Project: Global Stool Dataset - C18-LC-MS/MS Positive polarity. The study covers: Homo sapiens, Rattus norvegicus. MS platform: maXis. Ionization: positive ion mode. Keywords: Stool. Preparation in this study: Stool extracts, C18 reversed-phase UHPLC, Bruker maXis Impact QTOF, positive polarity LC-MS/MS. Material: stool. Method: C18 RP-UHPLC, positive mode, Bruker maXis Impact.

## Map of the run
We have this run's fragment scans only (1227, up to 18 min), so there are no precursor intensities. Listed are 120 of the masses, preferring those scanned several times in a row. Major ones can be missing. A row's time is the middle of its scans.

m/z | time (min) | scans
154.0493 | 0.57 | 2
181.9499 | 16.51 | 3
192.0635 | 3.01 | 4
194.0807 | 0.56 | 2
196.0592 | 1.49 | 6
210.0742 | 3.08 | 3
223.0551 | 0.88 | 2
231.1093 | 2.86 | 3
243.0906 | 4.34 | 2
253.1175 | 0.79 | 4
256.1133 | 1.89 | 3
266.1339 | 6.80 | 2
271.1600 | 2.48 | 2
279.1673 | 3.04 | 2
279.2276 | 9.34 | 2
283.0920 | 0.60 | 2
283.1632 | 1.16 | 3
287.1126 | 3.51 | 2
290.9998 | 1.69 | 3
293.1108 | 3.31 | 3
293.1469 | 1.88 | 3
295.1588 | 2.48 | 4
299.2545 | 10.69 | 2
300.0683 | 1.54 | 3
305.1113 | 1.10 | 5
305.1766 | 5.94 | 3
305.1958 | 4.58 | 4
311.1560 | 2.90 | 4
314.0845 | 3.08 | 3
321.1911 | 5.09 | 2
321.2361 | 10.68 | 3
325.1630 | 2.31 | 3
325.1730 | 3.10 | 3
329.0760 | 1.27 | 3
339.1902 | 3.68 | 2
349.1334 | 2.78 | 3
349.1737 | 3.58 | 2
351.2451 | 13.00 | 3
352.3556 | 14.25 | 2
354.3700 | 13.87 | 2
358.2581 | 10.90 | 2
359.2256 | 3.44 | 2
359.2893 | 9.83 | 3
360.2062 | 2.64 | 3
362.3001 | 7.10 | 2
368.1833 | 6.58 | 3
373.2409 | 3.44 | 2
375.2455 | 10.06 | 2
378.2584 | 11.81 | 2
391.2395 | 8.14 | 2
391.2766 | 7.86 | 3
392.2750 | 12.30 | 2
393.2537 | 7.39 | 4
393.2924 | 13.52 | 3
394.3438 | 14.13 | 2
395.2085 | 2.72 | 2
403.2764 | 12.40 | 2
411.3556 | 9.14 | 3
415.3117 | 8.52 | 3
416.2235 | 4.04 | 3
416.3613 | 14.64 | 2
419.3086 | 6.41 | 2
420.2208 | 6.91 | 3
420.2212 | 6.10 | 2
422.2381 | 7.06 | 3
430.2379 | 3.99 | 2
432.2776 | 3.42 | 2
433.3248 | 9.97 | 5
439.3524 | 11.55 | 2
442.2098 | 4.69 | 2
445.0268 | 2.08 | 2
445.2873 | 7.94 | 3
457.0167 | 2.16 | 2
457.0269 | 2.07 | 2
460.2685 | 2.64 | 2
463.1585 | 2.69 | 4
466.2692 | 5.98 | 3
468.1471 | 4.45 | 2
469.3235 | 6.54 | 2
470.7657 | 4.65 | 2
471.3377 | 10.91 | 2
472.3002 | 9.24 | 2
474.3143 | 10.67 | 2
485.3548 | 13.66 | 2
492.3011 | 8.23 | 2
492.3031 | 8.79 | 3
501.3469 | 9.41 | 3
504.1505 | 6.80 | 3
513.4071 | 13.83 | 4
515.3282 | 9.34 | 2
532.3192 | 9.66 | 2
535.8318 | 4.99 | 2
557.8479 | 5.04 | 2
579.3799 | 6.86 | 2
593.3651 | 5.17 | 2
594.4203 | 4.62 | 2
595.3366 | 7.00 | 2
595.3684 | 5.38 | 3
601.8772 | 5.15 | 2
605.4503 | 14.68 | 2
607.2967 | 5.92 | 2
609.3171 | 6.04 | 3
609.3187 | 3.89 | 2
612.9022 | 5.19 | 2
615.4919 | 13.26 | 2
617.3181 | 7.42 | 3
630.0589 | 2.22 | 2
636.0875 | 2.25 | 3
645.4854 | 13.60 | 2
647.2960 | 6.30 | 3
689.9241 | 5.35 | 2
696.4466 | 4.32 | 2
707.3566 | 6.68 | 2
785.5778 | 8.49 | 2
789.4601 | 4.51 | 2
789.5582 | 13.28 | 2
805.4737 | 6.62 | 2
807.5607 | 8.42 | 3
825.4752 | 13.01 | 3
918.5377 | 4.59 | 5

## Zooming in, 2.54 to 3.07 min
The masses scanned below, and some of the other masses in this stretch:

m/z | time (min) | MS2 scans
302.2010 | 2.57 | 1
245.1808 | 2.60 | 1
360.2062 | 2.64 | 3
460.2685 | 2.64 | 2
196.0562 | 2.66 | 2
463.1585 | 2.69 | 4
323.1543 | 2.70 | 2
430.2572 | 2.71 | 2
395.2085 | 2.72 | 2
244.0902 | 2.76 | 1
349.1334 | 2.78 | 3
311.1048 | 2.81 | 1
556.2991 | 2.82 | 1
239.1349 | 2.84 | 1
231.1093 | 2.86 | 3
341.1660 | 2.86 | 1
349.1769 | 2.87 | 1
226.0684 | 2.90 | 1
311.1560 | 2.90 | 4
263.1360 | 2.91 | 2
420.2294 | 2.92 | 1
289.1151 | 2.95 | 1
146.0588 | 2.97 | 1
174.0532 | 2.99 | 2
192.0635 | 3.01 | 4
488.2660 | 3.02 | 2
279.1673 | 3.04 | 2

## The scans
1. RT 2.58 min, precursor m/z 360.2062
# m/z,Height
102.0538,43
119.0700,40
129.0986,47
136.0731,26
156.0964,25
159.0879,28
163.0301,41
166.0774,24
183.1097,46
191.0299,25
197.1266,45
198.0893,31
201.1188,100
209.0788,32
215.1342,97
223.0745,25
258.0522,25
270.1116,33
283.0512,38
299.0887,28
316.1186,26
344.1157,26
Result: Small ions: 119.0700 C5H11O3+, 102.0538 C4H8NO2+. No confident formula. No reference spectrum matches.

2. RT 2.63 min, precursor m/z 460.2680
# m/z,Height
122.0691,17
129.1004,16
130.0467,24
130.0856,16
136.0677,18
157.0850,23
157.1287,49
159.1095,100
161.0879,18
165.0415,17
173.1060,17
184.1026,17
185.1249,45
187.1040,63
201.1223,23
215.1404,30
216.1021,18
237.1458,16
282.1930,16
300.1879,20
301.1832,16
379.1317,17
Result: No confident formula. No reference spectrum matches.

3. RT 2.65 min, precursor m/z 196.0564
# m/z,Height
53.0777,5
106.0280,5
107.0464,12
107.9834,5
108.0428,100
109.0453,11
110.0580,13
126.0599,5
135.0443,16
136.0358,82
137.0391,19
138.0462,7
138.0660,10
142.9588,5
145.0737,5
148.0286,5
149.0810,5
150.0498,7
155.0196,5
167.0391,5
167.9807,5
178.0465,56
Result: Neutral losses: H2O to 178.0465, C2H4O2 to 136.0358. No confident formula. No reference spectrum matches.

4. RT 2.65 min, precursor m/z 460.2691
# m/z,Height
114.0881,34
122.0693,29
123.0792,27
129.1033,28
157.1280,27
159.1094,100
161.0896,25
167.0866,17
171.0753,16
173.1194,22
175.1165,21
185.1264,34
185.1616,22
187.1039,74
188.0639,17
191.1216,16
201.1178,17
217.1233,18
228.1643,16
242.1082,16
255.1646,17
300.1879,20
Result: Small ions: 129.1033 C6H13N2O+. No confident formula. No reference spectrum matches.

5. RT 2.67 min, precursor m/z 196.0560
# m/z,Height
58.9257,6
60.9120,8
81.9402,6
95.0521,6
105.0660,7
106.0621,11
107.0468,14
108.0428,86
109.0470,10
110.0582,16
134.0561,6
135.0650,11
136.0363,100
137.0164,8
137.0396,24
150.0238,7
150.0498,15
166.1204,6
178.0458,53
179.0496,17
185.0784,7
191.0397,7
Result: Neutral losses: H2O to 178.0458, CH2O2 to 150.0498. No confident formula. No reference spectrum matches.

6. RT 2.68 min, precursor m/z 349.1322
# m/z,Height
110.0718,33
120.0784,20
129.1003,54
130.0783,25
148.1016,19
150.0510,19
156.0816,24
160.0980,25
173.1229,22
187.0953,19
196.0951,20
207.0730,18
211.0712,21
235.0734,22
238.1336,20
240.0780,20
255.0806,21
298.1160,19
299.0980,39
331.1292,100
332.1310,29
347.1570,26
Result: Small ions: 156.0816 C11H10N+. No confident formula. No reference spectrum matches.

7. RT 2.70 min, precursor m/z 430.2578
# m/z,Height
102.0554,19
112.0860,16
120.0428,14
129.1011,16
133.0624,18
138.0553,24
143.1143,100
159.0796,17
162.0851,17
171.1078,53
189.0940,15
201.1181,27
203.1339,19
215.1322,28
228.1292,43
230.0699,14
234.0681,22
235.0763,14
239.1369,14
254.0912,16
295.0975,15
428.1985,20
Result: Small ions: 102.0554 C4H8NO2+. No confident formula. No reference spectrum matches.

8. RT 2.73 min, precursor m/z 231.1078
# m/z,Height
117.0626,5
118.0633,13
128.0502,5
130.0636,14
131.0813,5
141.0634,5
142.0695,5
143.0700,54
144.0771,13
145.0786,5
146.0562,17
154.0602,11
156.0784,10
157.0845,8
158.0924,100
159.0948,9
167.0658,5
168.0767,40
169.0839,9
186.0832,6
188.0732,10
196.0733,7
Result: Formula candidates: C8H15N4O4+, score 0.82. Top candidate: [M+H]+ of C8H14N4O4. If C8H15N4O4+: peaks explained: 168.0767 C7H10N3O2+, 158.0924 C6H12N3O2+, 154.0602 C6H8N3O2+, 146.0562 C4H8N3O3+, 144.0771 C5H10N3O2+, 131.0813 C5H11N2O2+. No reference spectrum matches.

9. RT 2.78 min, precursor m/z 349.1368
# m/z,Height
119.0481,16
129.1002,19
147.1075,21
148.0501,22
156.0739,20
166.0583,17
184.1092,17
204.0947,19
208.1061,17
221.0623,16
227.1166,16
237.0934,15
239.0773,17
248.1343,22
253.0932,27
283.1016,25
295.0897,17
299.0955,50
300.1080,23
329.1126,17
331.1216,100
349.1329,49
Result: Composition C17H21N2O6+; not identified further. A better scan would help confirm this.

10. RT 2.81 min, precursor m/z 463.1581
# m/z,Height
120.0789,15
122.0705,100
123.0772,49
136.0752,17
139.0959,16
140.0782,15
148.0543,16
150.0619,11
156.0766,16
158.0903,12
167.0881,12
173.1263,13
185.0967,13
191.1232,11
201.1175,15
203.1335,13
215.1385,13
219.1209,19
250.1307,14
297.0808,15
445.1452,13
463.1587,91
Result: Neutral losses: H2O to 445.1452. No confident formula. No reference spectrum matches.

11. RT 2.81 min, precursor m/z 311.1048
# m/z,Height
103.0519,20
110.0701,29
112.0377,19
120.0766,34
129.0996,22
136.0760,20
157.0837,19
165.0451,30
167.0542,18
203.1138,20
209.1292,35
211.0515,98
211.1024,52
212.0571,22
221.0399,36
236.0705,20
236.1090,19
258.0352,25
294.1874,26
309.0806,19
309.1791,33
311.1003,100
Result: Neutral losses: C6H10O4 to 165.0451. No confident formula. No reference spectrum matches.

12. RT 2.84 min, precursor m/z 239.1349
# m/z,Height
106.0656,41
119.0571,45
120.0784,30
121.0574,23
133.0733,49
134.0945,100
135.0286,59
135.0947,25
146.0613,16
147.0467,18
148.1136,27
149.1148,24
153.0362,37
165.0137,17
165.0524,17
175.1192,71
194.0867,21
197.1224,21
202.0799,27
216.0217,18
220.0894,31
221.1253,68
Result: Neutral losses: H2O to 221.1253, CH2O2 + H2O to 175.1192. Formula candidates: C7H19N4O5+, score 0.56. Top candidate: [M+H]+ of C7H18N4O5. If C7H19N4O5+: assigned ions: 221.1253 C7H17N4O4+, 197.1224 C5H17N4O4+, 175.1192 C6H15N4O2+, 135.0286 C4H7O5+. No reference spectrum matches.

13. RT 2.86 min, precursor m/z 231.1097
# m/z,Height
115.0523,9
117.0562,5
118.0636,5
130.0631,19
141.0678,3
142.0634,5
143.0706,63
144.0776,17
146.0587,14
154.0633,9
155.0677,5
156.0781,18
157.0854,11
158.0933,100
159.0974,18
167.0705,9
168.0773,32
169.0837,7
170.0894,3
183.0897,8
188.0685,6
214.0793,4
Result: Neutral losses: C2H5NO2 to 156.0781. Formula candidates: C8H15N4O4+, score 0.18. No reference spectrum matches.

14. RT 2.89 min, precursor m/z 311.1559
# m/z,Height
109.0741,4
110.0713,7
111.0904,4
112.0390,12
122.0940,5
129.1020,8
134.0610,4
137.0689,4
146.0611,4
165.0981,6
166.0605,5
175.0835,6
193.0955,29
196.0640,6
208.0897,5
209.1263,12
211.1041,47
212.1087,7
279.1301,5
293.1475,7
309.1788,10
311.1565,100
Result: Neutral losses: CH4O to 279.1301, C6H10O4 to 165.0981. Small ions: 112.0390 C5H6NO2+. No confident formula. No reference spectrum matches.

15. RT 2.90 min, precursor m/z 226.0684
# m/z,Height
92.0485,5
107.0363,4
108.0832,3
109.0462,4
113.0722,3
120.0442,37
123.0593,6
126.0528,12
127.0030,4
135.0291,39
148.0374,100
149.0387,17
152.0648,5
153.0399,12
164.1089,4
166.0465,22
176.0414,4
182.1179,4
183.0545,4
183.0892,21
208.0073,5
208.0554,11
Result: Neutral losses: C2H4O2 to 166.0465. Formula candidates: C8H13NNaO5+, score 0.14. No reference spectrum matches.

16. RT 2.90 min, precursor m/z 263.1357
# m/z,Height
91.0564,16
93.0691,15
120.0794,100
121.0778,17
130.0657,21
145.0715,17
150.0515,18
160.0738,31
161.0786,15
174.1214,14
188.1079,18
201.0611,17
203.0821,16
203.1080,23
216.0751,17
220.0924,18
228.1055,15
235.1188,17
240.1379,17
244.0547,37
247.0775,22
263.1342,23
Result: No confident formula. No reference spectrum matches.

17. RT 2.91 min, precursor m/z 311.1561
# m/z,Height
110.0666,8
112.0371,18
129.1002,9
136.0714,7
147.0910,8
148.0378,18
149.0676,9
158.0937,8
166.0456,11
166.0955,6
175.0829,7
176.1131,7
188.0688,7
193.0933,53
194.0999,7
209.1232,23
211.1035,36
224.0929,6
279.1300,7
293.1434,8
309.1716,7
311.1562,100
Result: Neutral losses: H2O to 293.1434, CH4O to 279.1300. Small ions: 147.0910 C9H11N2+. No confident formula. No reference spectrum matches.

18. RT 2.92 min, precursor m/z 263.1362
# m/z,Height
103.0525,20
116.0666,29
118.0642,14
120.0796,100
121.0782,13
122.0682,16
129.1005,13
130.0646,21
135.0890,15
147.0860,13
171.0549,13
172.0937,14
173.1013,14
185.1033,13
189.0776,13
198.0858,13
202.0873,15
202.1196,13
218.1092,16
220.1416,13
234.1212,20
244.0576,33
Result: No confident formula. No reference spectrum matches.

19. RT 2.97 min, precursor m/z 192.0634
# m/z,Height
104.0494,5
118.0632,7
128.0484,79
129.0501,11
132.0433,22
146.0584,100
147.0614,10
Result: Composition C10H10NO3+; not identified further.
Assigned peaks: 146.0584 C9H8NO+ loss of CH2O2 | 132.0433 C8H6NO+ loss of C2H4O2 | 128.0484 C9H6N+ loss of CH2O2 + H2O | 104.0494 C7H6N+ loss of C3H4O3

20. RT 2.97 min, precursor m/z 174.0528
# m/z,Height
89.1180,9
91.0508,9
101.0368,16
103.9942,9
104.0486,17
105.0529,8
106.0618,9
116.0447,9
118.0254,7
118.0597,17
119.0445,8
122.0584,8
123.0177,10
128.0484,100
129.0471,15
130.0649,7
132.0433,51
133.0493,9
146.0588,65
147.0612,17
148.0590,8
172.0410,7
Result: Ion formula probably C8H9NNaO2+. This ion alone may not settle the call.

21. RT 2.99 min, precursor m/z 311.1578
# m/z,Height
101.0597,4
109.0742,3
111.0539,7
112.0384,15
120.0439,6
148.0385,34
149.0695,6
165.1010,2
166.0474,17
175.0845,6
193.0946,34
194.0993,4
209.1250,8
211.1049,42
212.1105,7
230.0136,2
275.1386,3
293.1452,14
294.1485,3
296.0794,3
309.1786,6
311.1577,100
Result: Ion formula probably C15H23N2O5+.
Assigned peaks: 311.1577 C15H23N2O5+ (precursor) | 275.1386 C15H19N2O3+ loss of 2 H2O | 165.1010 C9H13N2O+ | 149.0695 C8H9N2O+ | 148.0385 C8H6NO2+ | 120.0439 C7H6NO+ | 112.0384 C5H6NO2+ | 111.0539 C5H7N2O+ | 101.0597 C5H9O2+

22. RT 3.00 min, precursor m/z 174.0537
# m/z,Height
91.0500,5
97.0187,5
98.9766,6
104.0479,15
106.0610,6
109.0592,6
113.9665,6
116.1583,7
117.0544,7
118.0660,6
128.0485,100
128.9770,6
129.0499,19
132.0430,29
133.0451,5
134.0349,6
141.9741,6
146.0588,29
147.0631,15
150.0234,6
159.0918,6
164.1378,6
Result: C10H8NO2+; most likely C10H7NO2 as [M+H]+. No structure assigned. A better scan would help confirm this.
Assigned peaks: 146.0588 C9H8NO+ loss of CO | 132.0430 C8H6NO+ loss of C2H2O | 128.0485 C9H6N+ loss of CH2O2 | 118.0660 C8H8N+ loss of C2O2 | 104.0479 C7H6N+ loss of C3H2O2
Ranked candidates: 1-Nitroso-2-naphthol, O=Nc1c(O)ccc2ccccc12 as [M+H]+: 0.06 | (2-oxo-2,3-dihydro-1H-indol-3-yl)acetic acid, O=C(O)CC1C(O)=Nc2ccccc21 as [M+H-H2O]+: 0.06 | 2-quinolinecarboxylic acid, O=C(O)c1ccc2ccccc2n1 as [M+H]+: 0.03 | something else: 0.85

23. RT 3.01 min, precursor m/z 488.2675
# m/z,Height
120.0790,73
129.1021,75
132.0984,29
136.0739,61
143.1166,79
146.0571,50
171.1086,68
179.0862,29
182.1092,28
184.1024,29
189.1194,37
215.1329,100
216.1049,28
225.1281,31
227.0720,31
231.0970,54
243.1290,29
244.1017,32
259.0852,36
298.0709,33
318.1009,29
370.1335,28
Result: C21H38N5O8+; most likely C21H37N5O8 as [M+H]+. No structure assigned. A better scan would help confirm this.
Assigned peaks: 318.1009 C10H16N5O7+ | 259.0852 C17H11N2O+ | 243.1290 C6H19N4O6+ | 231.0970 C9H15N2O5+ | 225.1281 C16H17O+ | 179.0862 C14H11+ | 143.1166 C7H15N2O+ | 129.1021 C6H13N2O+

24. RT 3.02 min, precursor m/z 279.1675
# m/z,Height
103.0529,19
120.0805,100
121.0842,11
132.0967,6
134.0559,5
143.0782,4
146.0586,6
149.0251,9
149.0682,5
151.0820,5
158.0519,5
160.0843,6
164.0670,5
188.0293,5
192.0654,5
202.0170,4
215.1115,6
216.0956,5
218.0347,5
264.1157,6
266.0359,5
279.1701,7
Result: [M+H]+ of C15H22N2O3; a weak lead is 2-[[(2S)-2-amino-3-phenylpropanoyl]amino]hexanoic acid, CCCCC(NC(=O)C(N)Cc1ccccc1)C(=O)O or something close to it. Class: Carboxylic acids and derivatives. A better scan would help confirm this.
Assigned peaks: 279.1701 C15H23N2O3+ (precursor) | 192.0654 C10H10NO3+ loss of C5H13N | 146.0586 C9H8NO+ | 120.0805 C8H10N+ | 103.0529 C8H7+

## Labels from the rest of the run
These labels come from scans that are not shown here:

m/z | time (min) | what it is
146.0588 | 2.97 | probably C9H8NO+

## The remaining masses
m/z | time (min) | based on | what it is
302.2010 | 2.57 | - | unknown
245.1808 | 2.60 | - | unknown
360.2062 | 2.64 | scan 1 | unknown
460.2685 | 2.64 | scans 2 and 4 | unknown
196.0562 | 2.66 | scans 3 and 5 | unknown
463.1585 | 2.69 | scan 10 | unknown
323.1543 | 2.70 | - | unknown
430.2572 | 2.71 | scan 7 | unknown
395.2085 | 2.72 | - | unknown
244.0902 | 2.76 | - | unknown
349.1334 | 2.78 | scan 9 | probably C17H21N2O6+
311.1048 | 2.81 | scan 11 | unknown
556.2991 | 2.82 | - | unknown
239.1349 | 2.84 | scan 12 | unknown
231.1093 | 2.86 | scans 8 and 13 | unknown
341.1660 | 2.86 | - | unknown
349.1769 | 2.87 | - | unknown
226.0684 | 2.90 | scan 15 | unknown
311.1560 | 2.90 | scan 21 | tentatively C15H23N2O5+
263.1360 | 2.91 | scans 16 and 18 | unknown
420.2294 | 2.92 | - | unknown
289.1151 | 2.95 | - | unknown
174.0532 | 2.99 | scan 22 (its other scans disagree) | probably C10H7NO2 [M+H]+
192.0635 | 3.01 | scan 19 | C10H10NO3+
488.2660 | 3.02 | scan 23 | probably C21H37N5O8 [M+H]+
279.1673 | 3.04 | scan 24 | tentatively 2-[[(2S)-2-amino-3-phenylpropanoyl]amino]hexanoic acid or an isomer, C15H22N2O3 [M+H]+